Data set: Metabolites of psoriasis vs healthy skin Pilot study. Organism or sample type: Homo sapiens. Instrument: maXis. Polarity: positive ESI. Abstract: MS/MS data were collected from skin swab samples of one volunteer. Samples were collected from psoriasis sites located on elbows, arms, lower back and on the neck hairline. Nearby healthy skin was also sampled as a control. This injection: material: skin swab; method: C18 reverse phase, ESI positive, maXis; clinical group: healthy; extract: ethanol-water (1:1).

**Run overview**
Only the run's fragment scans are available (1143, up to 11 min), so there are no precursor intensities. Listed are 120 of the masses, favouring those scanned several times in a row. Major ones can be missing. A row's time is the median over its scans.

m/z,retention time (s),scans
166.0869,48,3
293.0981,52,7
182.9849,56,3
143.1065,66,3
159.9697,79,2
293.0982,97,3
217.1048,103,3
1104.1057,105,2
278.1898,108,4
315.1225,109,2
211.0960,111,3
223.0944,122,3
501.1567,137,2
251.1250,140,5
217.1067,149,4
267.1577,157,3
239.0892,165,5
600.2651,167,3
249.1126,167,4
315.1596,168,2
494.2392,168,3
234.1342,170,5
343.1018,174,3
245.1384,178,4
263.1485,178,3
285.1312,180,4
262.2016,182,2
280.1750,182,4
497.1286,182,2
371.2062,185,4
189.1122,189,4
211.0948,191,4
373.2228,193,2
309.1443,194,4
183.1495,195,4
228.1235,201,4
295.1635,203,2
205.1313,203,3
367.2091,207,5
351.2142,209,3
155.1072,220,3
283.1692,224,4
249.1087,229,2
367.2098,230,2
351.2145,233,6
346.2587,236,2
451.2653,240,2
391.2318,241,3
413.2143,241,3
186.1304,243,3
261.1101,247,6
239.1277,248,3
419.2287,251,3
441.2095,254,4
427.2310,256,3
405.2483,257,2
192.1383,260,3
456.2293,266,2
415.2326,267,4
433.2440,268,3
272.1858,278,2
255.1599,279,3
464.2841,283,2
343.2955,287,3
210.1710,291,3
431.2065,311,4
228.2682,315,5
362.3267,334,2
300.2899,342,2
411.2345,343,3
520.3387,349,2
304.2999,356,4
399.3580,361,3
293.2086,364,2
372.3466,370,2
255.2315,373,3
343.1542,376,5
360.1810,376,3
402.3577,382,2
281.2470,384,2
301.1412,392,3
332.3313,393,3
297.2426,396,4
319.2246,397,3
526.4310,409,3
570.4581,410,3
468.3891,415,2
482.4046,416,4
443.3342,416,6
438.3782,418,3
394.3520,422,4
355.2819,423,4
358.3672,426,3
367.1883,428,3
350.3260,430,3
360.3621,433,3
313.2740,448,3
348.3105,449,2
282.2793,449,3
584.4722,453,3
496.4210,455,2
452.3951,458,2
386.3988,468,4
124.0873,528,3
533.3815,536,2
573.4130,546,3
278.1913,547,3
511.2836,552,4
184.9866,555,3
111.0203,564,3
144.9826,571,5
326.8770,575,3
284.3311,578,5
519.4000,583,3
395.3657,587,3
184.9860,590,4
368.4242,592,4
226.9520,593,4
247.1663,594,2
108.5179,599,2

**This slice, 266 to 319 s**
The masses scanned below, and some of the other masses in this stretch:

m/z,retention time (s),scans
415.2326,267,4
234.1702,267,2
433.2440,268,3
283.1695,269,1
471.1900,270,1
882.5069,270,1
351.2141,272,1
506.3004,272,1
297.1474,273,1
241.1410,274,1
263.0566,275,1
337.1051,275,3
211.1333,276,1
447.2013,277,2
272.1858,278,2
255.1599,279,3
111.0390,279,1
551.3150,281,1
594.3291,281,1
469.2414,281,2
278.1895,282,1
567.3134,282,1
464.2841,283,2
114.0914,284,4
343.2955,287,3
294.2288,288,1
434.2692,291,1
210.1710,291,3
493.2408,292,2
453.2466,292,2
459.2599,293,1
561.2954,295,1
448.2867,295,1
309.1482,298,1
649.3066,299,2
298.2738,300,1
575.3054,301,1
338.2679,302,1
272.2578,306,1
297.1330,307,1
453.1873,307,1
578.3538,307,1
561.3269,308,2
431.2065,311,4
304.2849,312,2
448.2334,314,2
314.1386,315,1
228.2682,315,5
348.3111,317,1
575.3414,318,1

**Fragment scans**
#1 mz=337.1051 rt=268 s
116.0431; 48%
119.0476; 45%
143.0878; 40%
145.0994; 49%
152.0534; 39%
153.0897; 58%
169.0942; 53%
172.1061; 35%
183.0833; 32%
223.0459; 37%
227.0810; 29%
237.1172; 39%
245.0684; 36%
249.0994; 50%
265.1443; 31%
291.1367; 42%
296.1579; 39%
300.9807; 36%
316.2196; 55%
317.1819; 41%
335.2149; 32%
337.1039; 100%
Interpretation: Tentative composition C18H18NaO5+. This ion alone may not settle the call. Much of the strong signal is not assigned to this ion.

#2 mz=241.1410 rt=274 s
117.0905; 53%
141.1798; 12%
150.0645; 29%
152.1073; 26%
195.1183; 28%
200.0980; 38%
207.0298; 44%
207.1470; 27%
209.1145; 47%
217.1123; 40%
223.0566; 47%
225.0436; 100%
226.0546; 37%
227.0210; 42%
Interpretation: Precursor loses CH4O to 209.1145. No confident formula. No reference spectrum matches.

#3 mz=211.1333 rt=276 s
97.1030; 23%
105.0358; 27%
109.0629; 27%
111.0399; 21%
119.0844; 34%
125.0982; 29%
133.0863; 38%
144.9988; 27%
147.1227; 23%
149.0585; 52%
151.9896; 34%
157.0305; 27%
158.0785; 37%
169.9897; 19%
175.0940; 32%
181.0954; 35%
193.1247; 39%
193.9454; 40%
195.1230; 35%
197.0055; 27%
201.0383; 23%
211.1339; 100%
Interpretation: Tentative composition C12H19O3+. Much of the strong signal is not assigned to this ion.

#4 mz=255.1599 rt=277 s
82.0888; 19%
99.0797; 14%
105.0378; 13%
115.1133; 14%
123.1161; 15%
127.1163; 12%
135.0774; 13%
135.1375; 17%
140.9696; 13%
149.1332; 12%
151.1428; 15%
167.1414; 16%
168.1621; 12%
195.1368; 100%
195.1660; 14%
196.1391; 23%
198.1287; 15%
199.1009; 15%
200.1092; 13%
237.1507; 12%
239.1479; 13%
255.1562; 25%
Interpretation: Tentative composition C14H23O4+. Much of the strong signal is not assigned to this ion.

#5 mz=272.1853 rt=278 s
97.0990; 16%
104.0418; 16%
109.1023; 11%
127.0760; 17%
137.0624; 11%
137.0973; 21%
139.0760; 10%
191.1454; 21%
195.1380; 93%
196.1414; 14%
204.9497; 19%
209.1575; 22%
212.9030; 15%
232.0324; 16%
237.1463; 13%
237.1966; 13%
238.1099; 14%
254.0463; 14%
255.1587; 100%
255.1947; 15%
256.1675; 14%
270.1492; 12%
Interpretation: Tentative composition C14H26NO4+.

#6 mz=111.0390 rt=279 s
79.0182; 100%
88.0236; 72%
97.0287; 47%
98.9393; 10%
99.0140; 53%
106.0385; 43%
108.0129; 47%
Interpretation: No confident formula. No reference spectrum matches.

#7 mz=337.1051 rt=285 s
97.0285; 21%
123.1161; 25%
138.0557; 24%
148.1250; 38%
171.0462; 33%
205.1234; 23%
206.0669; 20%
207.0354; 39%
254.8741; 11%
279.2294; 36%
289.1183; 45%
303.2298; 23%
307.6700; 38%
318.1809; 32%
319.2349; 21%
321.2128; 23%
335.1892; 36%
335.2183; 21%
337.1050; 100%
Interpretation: By mass alone: 123.1161 C9H15+, 97.0285 C5H5O2+. No confident formula. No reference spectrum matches.

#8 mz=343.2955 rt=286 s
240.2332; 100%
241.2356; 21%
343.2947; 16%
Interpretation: Composition C19H39N2O3+; not identified further.

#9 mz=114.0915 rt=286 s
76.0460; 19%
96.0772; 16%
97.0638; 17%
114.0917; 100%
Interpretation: Composition C6H12NO+; not identified further.

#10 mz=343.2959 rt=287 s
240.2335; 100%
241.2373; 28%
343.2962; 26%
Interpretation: Tentative composition C19H39N2O3+.

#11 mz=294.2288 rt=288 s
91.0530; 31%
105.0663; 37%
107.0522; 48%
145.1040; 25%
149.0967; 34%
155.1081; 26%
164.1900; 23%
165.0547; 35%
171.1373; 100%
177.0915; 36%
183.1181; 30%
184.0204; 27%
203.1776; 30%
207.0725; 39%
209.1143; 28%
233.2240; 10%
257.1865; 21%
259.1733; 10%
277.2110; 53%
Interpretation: No confident formula. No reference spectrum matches.

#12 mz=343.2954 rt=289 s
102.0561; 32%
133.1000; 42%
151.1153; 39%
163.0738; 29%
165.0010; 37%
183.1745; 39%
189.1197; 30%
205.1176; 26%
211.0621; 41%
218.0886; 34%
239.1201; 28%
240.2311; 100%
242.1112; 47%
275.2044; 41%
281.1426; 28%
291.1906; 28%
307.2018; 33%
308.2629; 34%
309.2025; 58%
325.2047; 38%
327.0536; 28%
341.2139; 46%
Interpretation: Tentative composition C19H39N2O3+. Much of the strong signal is not assigned to this ion.

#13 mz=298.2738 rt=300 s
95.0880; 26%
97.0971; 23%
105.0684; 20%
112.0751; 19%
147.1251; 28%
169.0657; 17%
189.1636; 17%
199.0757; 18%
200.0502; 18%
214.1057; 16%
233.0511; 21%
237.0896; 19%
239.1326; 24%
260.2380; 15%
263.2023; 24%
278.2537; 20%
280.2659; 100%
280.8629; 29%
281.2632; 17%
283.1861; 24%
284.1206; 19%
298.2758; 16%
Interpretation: Tentative composition C18H36NO2+. Much of the strong signal is not assigned to this ion.

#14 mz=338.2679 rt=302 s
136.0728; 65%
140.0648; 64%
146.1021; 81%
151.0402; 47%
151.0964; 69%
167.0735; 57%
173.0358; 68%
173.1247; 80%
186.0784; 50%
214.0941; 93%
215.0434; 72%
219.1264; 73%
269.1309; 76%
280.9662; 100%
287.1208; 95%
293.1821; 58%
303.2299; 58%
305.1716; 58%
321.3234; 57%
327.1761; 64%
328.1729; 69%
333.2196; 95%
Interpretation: Tentative composition C18H37NNaO3+. This ion alone may not settle the call. Much of the strong signal is not assigned to this ion.

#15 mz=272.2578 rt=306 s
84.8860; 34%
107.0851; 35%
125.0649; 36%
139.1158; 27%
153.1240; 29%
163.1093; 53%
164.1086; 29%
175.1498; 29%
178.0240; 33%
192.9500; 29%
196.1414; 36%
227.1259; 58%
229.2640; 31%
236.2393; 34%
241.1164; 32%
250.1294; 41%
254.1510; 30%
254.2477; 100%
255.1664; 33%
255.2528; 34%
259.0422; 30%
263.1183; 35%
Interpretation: Composition C16H34NO2+; not identified further. A better scan would help confirm this. Much of the strong signal is not assigned to this ion.

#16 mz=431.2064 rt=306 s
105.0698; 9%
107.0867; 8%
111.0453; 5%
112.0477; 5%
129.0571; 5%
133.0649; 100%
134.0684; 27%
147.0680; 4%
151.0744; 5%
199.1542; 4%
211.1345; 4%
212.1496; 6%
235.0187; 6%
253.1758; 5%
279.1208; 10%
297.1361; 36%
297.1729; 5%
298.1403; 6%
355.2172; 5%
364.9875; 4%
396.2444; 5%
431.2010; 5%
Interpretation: Tentative composition C24H31O7+. A better scan would help confirm this.
Peak formulas, by exact mass:
- m/z 151.0744 C9H11O2+
- m/z 133.0649 C9H9O+
- m/z 105.0698 C8H9+

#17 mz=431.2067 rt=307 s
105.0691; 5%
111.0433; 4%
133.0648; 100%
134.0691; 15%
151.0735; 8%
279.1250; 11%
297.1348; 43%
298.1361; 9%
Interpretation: Tentative composition C24H31O7+. A better scan would help confirm this.
Peak formulas, by exact mass:
- m/z 133.0648 C9H9O+
- m/z 111.0433 C6H7O2+
- m/z 105.0691 C8H9+

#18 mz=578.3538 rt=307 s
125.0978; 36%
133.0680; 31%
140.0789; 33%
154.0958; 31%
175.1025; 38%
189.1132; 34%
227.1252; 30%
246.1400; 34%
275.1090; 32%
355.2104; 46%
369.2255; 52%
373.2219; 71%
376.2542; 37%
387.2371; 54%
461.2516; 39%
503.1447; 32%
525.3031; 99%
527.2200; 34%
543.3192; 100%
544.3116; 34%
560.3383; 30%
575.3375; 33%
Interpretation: Tentative composition C28H52NO11+. This ion alone may not settle the call.

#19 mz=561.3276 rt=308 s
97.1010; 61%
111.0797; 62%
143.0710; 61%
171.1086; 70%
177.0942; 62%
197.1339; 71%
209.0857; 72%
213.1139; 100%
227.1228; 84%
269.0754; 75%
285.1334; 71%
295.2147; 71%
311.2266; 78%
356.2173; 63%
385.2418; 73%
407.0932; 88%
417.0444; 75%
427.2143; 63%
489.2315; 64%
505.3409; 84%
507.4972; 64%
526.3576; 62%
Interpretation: Composition C28H49O11+; not identified further. A better scan would help confirm this.

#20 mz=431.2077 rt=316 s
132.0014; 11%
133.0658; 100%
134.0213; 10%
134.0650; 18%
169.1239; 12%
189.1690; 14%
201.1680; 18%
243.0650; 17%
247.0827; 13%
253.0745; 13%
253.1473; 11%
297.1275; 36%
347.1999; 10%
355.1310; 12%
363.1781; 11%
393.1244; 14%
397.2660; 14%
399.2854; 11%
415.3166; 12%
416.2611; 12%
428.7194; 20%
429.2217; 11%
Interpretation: Tentative composition C24H31O7+. A better scan would help confirm this.

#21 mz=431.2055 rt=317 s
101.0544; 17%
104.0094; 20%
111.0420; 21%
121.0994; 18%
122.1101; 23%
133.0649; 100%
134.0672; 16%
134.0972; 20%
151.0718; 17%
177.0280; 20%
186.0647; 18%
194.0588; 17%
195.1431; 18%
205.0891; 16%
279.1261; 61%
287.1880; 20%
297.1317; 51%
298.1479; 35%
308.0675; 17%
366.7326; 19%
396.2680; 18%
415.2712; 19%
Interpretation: Tentative composition C24H31O7+. A better scan would help confirm this. Much of the strong signal is not assigned to this ion.

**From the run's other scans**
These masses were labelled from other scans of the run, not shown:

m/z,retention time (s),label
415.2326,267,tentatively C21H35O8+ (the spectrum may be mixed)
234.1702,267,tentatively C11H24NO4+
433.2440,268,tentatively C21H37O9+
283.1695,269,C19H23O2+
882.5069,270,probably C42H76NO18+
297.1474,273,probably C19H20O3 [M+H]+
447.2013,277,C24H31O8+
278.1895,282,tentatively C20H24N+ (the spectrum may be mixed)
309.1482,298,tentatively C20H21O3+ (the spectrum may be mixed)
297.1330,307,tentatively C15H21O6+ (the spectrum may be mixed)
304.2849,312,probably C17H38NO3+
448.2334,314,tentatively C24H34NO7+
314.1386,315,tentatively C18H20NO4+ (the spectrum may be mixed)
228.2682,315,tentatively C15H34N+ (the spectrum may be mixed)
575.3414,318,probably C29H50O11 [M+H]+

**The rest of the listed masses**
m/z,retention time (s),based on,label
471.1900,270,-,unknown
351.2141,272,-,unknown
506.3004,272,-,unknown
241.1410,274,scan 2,unknown
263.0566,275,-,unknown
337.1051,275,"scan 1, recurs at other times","tentatively C18H18NaO5+ (the spectrum may be mixed) (perhaps background, or a peak's tail)"
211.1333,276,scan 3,tentatively C12H19O3+ (the spectrum may be mixed)
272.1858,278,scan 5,tentatively C14H26NO4+
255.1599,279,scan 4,tentatively C14H23O4+ (the spectrum may be mixed)
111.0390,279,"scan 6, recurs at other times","unknown (perhaps background, or a peak's tail)"
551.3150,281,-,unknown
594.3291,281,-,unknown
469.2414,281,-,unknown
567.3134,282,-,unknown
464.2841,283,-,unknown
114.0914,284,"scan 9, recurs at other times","probably C6H12NO+ (perhaps background, or a peak's tail)"
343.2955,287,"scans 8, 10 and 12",probably C19H39N2O3+
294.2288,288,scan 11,unknown
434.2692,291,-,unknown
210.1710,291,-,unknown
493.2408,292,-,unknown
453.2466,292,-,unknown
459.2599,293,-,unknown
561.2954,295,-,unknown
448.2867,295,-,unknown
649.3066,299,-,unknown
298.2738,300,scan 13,tentatively C18H36NO2+ (the spectrum may be mixed)
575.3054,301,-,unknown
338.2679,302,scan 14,tentatively C18H37NNaO3+ (the spectrum may be mixed)
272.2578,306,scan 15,probably C16H34NO2+ (the spectrum may be mixed)
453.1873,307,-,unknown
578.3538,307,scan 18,tentatively C28H52NO11+
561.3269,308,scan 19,probably C28H49O11+
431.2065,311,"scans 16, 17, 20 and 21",tentatively C24H31O7+
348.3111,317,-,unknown